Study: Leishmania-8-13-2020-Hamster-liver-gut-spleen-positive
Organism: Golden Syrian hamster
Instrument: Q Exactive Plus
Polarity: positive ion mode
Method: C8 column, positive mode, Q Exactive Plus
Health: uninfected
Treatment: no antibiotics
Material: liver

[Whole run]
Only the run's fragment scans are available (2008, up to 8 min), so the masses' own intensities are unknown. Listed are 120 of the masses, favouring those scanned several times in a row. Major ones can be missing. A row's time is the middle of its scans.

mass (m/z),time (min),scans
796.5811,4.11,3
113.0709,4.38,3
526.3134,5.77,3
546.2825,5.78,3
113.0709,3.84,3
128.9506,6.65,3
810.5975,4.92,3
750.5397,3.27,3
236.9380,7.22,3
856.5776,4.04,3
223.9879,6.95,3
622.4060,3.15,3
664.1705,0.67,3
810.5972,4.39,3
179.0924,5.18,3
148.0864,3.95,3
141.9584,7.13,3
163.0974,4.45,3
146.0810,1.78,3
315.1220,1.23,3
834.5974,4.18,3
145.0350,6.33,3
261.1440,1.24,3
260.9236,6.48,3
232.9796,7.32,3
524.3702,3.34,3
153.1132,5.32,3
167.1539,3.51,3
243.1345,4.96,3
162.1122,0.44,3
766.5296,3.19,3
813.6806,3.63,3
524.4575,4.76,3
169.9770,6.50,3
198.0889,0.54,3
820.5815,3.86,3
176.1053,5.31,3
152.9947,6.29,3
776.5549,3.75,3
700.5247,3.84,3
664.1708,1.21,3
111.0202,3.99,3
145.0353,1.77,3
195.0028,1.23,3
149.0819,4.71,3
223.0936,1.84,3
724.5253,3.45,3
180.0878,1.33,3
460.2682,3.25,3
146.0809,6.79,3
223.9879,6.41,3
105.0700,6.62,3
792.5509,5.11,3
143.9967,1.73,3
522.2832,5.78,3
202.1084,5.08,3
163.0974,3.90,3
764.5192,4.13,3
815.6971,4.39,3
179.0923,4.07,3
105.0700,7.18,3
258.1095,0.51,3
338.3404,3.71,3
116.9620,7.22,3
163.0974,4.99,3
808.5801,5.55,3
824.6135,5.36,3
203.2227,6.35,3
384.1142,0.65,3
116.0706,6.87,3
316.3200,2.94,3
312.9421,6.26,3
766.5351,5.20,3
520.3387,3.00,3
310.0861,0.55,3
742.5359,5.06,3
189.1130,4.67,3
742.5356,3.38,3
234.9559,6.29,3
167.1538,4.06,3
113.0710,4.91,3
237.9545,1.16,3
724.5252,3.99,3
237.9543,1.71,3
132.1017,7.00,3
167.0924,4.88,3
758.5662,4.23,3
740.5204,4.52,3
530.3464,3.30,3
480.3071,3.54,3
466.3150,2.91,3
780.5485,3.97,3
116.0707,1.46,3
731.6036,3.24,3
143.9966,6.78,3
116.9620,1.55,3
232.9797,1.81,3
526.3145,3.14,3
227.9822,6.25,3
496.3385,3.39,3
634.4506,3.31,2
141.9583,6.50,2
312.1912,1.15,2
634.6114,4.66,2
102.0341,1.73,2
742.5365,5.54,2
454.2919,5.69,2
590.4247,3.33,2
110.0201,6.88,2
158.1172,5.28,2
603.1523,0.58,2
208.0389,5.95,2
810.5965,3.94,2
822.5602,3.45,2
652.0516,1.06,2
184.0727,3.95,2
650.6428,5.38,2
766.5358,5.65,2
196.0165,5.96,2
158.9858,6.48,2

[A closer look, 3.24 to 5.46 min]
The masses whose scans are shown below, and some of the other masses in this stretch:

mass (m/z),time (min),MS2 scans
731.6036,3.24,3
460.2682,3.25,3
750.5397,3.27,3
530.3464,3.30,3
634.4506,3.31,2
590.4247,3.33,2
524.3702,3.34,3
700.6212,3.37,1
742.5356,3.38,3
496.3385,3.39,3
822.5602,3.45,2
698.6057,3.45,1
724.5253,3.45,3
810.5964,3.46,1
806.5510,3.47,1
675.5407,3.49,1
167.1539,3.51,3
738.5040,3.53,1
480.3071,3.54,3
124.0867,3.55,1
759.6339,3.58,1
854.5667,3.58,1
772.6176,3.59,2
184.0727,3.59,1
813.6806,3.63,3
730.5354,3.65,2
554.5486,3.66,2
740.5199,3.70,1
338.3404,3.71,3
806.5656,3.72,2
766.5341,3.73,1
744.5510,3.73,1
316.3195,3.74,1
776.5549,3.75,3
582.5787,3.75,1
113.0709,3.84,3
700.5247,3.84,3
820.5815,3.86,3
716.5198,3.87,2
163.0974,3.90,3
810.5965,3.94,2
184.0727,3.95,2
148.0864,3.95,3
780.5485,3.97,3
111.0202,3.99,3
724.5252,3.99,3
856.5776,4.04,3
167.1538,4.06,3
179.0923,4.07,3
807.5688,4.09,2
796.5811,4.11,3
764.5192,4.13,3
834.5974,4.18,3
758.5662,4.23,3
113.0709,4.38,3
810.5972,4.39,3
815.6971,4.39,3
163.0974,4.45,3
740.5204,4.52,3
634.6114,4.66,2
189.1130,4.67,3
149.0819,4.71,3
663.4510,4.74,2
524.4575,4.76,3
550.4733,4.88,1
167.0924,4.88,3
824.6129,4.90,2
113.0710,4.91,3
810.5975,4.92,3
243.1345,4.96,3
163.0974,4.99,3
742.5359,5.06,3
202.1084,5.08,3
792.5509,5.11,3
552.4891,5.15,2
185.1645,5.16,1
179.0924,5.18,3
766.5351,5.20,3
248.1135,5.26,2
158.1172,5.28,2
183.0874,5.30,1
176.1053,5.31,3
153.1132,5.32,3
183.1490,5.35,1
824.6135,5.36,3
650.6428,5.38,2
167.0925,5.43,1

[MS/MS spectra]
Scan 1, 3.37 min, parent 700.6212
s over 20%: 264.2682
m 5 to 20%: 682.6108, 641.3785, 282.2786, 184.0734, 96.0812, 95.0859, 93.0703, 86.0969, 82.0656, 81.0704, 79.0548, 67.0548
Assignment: Level 4: C45H81NO4 | [M+H]+.
Peak formulas, by exact mass: 67.0548 C5H7+; 79.0548 C6H7+; 81.0704 C6H9+; 82.0656 C5H8N+; 86.0969 C5H12N+; 93.0703 C7H9+; 95.0859 C7H11+; 96.0812 C6H10N+; 264.2682 C18H34N+; 282.2786 C18H36NO+

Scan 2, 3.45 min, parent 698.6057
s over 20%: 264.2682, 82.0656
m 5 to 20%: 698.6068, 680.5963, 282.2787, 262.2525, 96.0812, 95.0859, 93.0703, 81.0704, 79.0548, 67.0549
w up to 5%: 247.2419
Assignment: Ion C45H80NO4+; neutral C45H79NO4, RDBE 7; structure open.
Peak formulas, by exact mass: 67.0549 C5H7+; 79.0548 C6H7+; 81.0704 C6H9+; 82.0656 C5H8N+; 93.0703 C7H9+; 95.0859 C7H11+; 96.0812 C6H10N+; 247.2419 C18H31+; 262.2525 C18H32N+; 264.2682 C18H34N+; 282.2787 C18H36NO+; 680.5963 C45H78NO3+ loss of H2O; 698.6068 C45H80NO4+ (precursor)

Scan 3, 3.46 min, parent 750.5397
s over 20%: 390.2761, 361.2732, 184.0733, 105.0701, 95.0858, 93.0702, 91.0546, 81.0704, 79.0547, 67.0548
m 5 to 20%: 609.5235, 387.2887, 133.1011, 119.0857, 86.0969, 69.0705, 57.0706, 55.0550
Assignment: Ion formula C43H77NO7P+; adduct and structure open.
Peak formulas, by exact mass: 55.0550 C4H7+; 57.0706 C4H9+; 67.0548 C5H7+; 69.0705 C5H9+; 79.0547 C6H7+; 81.0704 C6H9+; 86.0969 C5H12N+; 91.0546 C7H7+; 93.0702 C7H9+; 95.0858 C7H11+; 105.0701 C8H9+; 119.0857 C9H11+; 133.1011 C10H13+; 184.0733 C5H15NO4P+; 361.2732 C23H37O3+; 387.2887 C25H39O3+; 390.2761 C20H41NO4P+

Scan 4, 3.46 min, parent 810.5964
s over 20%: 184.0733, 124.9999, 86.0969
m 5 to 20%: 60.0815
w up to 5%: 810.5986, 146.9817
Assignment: Ion C46H85NO8P+, likely [M+H]+ of C46H84NO8P; structure open. Likely class: Glycerophospholipids.
Peak formulas, by exact mass: 60.0815 C3H10N+; 86.0969 C5H12N+; 124.9999 C2H6O4P+; 184.0733 C5H15NO4P+; 810.5986 C46H85NO8P+ (precursor)

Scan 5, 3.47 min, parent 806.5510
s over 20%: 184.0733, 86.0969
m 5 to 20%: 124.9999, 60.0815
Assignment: Ion formula C42H81NO11P+; adduct and structure open.
Peak formulas, by exact mass: 60.0815 C3H10N+; 86.0969 C5H12N+; 124.9999 C2H6O4P+; 184.0733 C5H15NO4P+

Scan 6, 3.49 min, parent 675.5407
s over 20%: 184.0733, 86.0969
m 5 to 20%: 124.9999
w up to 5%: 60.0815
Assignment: sphingomyelin; SM 32:1;O2; C37H75N2O6P; [M+H]+.
Peak formulas, by exact mass: 60.0815 C3H10N+; 86.0969 C5H12N+; 124.9999 C2H6O4P+; 184.0733 C5H15NO4P+

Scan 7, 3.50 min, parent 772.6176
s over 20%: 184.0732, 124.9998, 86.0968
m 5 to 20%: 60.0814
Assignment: Level 3: PC O-36:2 | C44H86NO7P | [M+H]+. Only the total of carbons and double bonds is known.
Peak formulas, by exact mass: 60.0814 C3H10N+; 86.0968 C5H12N+; 124.9998 C2H6O4P+; 184.0732 C5H15NO4P+

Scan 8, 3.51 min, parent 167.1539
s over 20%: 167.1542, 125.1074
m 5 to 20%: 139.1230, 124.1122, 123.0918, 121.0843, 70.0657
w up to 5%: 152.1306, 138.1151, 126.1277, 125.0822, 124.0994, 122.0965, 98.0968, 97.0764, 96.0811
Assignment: Ion formula C10H19N2+; adduct and structure open.
Peak formulas, by exact mass: 70.0657 C4H8N+ loss of C6H11N; 96.0811 C6H10N+ loss of C4H9N; 97.0764 C5H9N2+ loss of C5H10; 98.0968 C6H12N+ loss of C4H7N; 122.0965 C8H12N+ loss of C2H7N; 123.0918 C7H11N2+ loss of C3H8; 124.1122 C8H14N+ loss of C2H5N; 125.1074 C7H13N2+ loss of C3H6; 126.1277 C8H16N+ loss of C2H3N; 139.1230 C8H15N2+ loss of C2H4; 167.1542 C10H19N2+ (precursor)

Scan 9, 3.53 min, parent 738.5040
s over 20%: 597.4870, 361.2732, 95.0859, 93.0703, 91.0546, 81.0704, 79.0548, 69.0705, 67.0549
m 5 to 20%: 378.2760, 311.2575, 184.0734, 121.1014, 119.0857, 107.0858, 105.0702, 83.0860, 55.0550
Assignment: Ion formula C39H74NNaO8P+; adduct and structure open. Another ion of the same compound would help confirm this.
Peak formulas, by exact mass: 55.0550 C4H7+; 67.0549 C5H7+; 69.0705 C5H9+; 79.0548 C6H7+; 81.0704 C6H9+; 83.0860 C6H11+; 91.0546 C7H7+; 93.0703 C7H9+; 95.0859 C7H11+; 105.0702 C8H9+; 107.0858 C8H11+; 119.0857 C9H11+; 121.1014 C9H13+

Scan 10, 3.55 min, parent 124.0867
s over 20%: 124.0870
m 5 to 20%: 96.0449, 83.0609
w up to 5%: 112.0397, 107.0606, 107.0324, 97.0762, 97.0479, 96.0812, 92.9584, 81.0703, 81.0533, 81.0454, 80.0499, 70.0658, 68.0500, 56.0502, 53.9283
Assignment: Ion formula C6H10N3+; adduct and structure open.
Peak formulas, by exact mass: 56.0502 C3H6N+ loss of C3H4N2; 68.0500 C4H6N+ loss of C2H4N2; 70.0658 C4H8N+ loss of C2H2N2; 80.0499 C5H6N+ loss of CH4N2; 81.0454 C4H5N2+ loss of C2H5N; 83.0609 C4H7N2+ loss of C2H3N; 97.0762 C5H9N2+ loss of HCN; 107.0606 C6H7N2+ loss of NH3; 124.0870 C6H10N3+ (precursor)

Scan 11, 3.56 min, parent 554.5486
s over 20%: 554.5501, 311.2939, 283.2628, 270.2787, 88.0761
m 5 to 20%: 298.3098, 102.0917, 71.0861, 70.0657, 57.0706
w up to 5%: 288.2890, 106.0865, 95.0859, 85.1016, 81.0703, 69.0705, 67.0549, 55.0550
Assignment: Ion formula C35H72NO3+; adduct and structure open.
Peak formulas, by exact mass: 55.0550 C4H7+; 57.0706 C4H9+; 67.0549 C5H7+; 69.0705 C5H9+; 71.0861 C5H11+; 81.0703 C6H9+; 85.1016 C6H13+; 95.0859 C7H11+; 270.2787 C17H36NO+; 283.2628 C18H35O2+; 288.2890 C17H38NO2+; 298.3098 C19H40NO+; 311.2939 C20H39O2+; 554.5501 C35H72NO3+ (precursor)

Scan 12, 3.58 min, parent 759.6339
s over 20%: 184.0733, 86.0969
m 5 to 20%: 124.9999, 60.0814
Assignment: Level 3: SM 38:1;O2 | C43H87N2O6P | [M+H]+.
Peak formulas, by exact mass: 60.0814 C3H10N+; 86.0969 C5H12N+; 124.9999 C2H6O4P+; 184.0733 C5H15NO4P+

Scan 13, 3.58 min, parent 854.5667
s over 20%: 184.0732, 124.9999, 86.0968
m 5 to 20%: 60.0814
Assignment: PC 42:10, C50H80NO8P, [M+H]+; phosphatidylcholine by its class-specific fragments.
Peak formulas, by exact mass: 60.0814 C3H10N+; 86.0968 C5H12N+; 124.9999 C2H6O4P+; 184.0732 C5H15NO4P+

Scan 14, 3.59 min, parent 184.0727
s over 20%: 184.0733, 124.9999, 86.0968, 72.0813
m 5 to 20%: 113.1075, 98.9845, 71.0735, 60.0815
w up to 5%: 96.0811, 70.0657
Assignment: Ion formula C5H15NO4P+; adduct and structure open. Possibly formed in the source.
Peak formulas, by exact mass: 60.0815 C3H10N+; 70.0657 C4H8N+; 72.0813 C4H10N+; 86.0968 C5H12N+ loss of H3PO4; 98.9845 H4O4P+ loss of C5H11N; 124.9999 C2H6O4P+ loss of C3H9N; 184.0733 C5H15NO4P+ (precursor)

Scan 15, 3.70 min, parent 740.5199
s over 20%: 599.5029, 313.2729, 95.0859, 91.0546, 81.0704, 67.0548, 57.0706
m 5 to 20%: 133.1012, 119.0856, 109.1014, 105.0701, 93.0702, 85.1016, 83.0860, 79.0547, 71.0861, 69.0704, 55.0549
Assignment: Fragments are those of a phosphatidylethanolamine. Mass fits PE 36:4, C41H74NO8P, as [M+H]+.
Peak formulas, by exact mass: 55.0549 C4H7+; 57.0706 C4H9+; 67.0548 C5H7+; 69.0704 C5H9+; 71.0861 C5H11+; 79.0547 C6H7+; 81.0704 C6H9+; 83.0860 C6H11+; 85.1016 C6H13+; 91.0546 C7H7+; 93.0702 C7H9+; 95.0859 C7H11+; 105.0701 C8H9+; 109.1014 C8H13+; 119.0856 C9H11+; 133.1012 C10H13+; 313.2729 C19H37O3+; 599.5029 C39H67O4+

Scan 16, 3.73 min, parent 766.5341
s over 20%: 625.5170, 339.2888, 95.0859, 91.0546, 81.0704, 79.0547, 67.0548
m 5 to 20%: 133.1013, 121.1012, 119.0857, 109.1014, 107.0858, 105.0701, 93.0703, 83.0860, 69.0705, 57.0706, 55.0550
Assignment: Ion formula probably C41H78NNaO8P+.
Peak formulas, by exact mass: 55.0550 C4H7+; 57.0706 C4H9+; 67.0548 C5H7+; 69.0705 C5H9+; 79.0547 C6H7+; 81.0704 C6H9+; 83.0860 C6H11+; 91.0546 C7H7+; 93.0703 C7H9+; 95.0859 C7H11+; 105.0701 C8H9+; 107.0858 C8H11+; 109.1014 C8H13+; 119.0857 C9H11+; 121.1012 C9H13+; 133.1013 C10H13+; 625.5170 C39H70NaO4+

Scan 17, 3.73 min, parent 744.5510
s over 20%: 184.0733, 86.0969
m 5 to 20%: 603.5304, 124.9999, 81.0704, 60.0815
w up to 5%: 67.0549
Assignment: Ion formula C41H79NO8P+; adduct and structure open. Likely class: Glycerophospholipids.
Peak formulas, by exact mass: 60.0815 C3H10N+; 67.0549 C5H7+; 81.0704 C6H9+; 86.0969 C5H12N+; 124.9999 C2H6O4P+; 184.0733 C5H15NO4P+

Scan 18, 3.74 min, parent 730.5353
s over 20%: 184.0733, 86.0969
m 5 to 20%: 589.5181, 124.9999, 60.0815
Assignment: Ion formula C40H77NO8P+; adduct and structure open. Likely class: Glycerophospholipids.
Peak formulas, by exact mass: 60.0815 C3H10N+; 86.0969 C5H12N+; 124.9999 C2H6O4P+; 184.0733 C5H15NO4P+; 589.5181 C38H69O4+

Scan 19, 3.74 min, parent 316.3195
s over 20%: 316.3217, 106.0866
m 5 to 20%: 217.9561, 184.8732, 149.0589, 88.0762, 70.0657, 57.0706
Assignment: Ion formula C19H42NO2+; adduct and structure open.
Peak formulas, by exact mass: 57.0706 C4H9+; 316.3217 C19H42NO2+ (precursor)

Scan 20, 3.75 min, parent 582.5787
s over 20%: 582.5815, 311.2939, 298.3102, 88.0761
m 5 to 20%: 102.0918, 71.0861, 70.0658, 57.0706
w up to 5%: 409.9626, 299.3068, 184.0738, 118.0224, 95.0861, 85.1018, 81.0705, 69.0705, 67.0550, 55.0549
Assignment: Ion formula C37H76NO3+; adduct and structure open.
Peak formulas, by exact mass: 55.0549 C4H7+; 57.0706 C4H9+; 67.0550 C5H7+; 69.0705 C5H9+; 71.0861 C5H11+; 81.0705 C6H9+; 85.1018 C6H13+; 95.0861 C7H11+; 298.3102 C19H40NO+; 311.2939 C20H39O2+; 582.5815 C37H76NO3+ (precursor)

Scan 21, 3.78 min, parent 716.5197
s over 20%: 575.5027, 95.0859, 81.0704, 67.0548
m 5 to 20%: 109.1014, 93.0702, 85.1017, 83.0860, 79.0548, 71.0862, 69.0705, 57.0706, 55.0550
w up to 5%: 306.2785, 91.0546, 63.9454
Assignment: Lipid: PE 34:2 (C39H74NO8P, [M+H]+).
Peak formulas, by exact mass: 55.0550 C4H7+; 57.0706 C4H9+; 67.0548 C5H7+; 69.0705 C5H9+; 71.0862 C5H11+; 79.0548 C6H7+; 81.0704 C6H9+; 83.0860 C6H11+; 85.1017 C6H13+; 91.0546 C7H7+; 93.0702 C7H9+; 95.0859 C7H11+; 109.1014 C8H13+; 306.2785 C20H36NO+; 575.5027 C37H67O4+

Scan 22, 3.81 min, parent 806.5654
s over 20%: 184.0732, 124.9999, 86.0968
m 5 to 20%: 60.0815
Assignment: Fragments are those of a phosphatidylcholine. Mass fits PC 38:6, C46H80NO8P, as [M+H]+. Only the total of carbons and double bonds is known.
Peak formulas, by exact mass: 60.0815 C3H10N+; 86.0968 C5H12N+; 124.9999 C2H6O4P+; 184.0732 C5H15NO4P+

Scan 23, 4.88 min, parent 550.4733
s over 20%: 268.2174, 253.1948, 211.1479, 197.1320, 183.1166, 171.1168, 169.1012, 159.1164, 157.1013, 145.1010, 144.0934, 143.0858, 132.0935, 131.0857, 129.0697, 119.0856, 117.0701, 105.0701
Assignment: By mass alone: 171.1168 C13H15+, 169.1012 C13H13+, 159.1164 C12H15+, 157.1013 C12H13+, 145.1010 C11H13+, 143.0858 C11H11+, 131.0857 C10H11+, 129.0697 C10H9+, 119.0856 C9H11+, 117.0701 C9H9+, 105.0701 C8H9+. Tentative formulas, best first: C36H60N3O+, score 0.11; C34H65NO2P+, score 0.10. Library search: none.

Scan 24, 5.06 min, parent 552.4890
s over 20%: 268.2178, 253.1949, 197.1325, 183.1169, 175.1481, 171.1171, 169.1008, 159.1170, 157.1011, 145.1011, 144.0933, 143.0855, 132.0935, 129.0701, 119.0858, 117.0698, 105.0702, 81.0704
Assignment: By mass alone: 171.1171 C13H15+, 169.1008 C13H13+, 159.1170 C12H15+, 157.1011 C12H13+, 145.1011 C11H13+, 143.0855 C11H11+, 129.0701 C10H9+, 119.0858 C9H11+, 117.0698 C9H9+, 105.0702 C8H9+, 81.0704 C6H9+. Tentative formulas, best first: C34H67NO2P+, score 0.09. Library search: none.

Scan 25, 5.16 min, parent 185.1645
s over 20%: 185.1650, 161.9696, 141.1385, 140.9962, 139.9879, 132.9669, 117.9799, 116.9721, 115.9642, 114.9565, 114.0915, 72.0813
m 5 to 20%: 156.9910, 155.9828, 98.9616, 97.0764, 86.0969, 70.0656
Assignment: Ion formula probably C10H21N2O+. Some main peaks are unassigned, so the spectrum may be mixed.

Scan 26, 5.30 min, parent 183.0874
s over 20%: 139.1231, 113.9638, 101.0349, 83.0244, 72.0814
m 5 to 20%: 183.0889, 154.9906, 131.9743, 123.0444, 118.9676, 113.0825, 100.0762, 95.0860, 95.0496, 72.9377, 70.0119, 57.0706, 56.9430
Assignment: Tentative formulas, best first: C7H11N4O2+, score 0.75. The first would be C7H10N4O2 as [M+H]+. If C7H11N4O2+: assigned product ions: 113.0825 C4H9N4+, 101.0349 C3H5N2O2+, 100.0762 C5H10NO+, 83.0244 C3H3N2O+, 72.0814 C4H10N+, 57.0706 C4H9+. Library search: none.

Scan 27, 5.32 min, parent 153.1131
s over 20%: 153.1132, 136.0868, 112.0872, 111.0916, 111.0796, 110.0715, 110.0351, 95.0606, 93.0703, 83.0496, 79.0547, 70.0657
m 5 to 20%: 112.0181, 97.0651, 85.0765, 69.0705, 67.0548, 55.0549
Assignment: Ion formula C7H13N4+; adduct and structure open.
Peak formulas, by exact mass: 55.0549 C4H7+ loss of C3H6N4; 67.0548 C5H7+ loss of C2H6N4; 69.0705 C5H9+ loss of C2H4N4; 70.0657 C4H8N+ loss of C3H5N3; 85.0765 C4H9N2+ loss of C3H4N2; 95.0606 C5H7N2+ loss of C2H6N2; 110.0715 C5H8N3+ loss of C2H5N; 111.0916 C6H11N2+ loss of CH2N2; 112.0872 C5H10N3+ loss of C2H3N; 136.0868 C7H10N3+ loss of NH3; 153.1132 C7H13N4+ (precursor)

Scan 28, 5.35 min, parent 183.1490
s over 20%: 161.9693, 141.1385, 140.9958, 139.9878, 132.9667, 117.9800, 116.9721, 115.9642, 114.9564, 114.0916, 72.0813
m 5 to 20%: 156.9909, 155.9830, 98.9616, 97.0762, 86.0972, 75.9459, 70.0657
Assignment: Ion formula C10H19N2O+; adduct and structure open. This scan alone may not settle the call. Some main peaks are unassigned, so the spectrum may be mixed.

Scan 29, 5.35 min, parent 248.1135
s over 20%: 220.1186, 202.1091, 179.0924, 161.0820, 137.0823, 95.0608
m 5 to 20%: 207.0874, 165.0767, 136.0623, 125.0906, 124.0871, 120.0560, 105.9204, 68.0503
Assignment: Ion formula probably C11H14N5O2+.
Peak formulas, by exact mass: 68.0503 C4H6N+; 95.0608 C5H7N2+; 120.0560 C6H6N3+; 124.0871 C6H10N3+; 136.0623 C5H6N5+; 137.0823 C6H9N4+; 161.0820 C8H9N4+ loss of C3H5NO2; 165.0767 C7H9N4O+ loss of C4H5NO; 179.0924 C8H11N4O+ loss of C3H3NO; 202.1091 C10H12N5+ loss of CH2O2; 207.0874 C9H11N4O2+ loss of C2H3N

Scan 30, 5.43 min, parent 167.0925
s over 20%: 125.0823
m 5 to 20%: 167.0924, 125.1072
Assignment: Ion C7H11N4O+, likely [M+H]+ of C7H10N4O; structure open.
Chance of each structure for C7H10N4O [M+H]+: CC(=O)Nc1nc(C)nc(C)n1 (in silico), p=0.07; CC(=O)Nc1nnc(C)c(C)n1 (in silico), p=0.05; none of these, p=0.88
Peak formulas, by exact mass: 125.0823 C5H9N4+ loss of C2H2O; 167.0924 C7H11N4O+ (precursor)

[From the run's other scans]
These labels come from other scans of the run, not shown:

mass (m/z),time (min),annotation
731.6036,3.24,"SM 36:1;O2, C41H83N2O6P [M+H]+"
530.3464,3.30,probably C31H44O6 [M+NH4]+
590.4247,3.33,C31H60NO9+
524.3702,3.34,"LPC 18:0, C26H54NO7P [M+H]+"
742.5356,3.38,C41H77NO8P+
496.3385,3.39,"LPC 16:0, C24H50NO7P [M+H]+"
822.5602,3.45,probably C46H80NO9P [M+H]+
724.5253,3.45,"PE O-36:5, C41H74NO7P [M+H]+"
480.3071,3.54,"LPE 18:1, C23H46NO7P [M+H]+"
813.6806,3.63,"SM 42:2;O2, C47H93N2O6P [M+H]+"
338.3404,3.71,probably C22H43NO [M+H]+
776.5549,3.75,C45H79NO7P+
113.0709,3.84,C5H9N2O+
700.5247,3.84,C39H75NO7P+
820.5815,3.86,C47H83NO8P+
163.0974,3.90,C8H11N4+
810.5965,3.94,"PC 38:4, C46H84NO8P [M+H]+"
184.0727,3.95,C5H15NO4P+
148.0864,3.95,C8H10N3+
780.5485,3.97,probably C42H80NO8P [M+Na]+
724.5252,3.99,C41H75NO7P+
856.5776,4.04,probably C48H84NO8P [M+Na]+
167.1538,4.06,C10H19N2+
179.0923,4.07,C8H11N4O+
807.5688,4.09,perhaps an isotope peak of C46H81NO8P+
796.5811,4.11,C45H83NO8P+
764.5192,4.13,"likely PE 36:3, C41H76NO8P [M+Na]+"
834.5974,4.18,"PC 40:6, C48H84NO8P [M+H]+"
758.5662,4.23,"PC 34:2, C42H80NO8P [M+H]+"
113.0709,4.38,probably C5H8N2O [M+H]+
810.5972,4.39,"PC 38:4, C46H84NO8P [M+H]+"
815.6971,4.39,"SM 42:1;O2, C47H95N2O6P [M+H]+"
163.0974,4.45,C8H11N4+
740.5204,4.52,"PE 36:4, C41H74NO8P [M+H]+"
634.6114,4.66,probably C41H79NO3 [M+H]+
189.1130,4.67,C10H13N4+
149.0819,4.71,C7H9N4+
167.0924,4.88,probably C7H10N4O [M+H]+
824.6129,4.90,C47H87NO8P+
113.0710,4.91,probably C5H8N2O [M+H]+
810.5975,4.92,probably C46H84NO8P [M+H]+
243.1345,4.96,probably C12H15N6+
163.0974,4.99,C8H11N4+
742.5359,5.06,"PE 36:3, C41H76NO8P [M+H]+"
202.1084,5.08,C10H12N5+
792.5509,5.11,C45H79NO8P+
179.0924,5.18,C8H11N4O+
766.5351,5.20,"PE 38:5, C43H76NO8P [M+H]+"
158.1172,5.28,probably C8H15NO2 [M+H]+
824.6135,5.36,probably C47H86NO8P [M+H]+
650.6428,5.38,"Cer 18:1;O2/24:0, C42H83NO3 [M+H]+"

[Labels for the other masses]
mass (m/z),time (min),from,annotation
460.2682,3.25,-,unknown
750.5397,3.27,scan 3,C43H77NO7P+
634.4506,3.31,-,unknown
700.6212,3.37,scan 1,probably C45H81NO4 [M+H]+
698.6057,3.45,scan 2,C45H80NO4+
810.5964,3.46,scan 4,probably C46H84NO8P [M+H]+
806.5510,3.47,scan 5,C42H81NO11P+
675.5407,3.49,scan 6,"SM 32:1;O2, C37H75N2O6P [M+H]+"
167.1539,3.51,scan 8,C10H19N2+
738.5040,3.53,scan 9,probably C39H74NNaO8P+
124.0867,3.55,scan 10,C6H10N3+
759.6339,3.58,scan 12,"SM 38:1;O2, C43H87N2O6P [M+H]+"
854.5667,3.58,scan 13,"PC 42:10, C50H80NO8P [M+H]+"
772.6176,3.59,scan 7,"PC O-36:2, C44H86NO7P [M+H]+"
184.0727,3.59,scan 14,C5H15NO4P+
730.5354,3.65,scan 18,C40H77NO8P+
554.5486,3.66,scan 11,C35H72NO3+
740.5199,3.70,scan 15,"PE 36:4, C41H74NO8P [M+H]+"
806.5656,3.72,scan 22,"PC 38:6, C46H80NO8P [M+H]+"
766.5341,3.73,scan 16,tentatively C41H78NNaO8P+
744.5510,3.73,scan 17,C41H79NO8P+
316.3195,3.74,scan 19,C19H42NO2+
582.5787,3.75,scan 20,C37H76NO3+
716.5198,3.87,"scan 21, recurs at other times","PE 34:2, C39H74NO8P [M+H]+ (perhaps background, or a peak's tail)"
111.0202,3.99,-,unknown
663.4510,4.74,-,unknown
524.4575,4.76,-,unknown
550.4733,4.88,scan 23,unknown
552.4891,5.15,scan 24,unknown
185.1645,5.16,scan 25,tentatively C10H21N2O+ (the spectrum may be mixed)
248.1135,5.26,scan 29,tentatively C11H14N5O2+
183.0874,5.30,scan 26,unknown
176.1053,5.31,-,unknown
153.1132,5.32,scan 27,C7H13N4+
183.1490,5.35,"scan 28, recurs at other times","probably C10H19N2O+ (the spectrum may be mixed) (perhaps background, or a peak's tail)"
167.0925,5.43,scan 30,probably C7H10N4O [M+H]+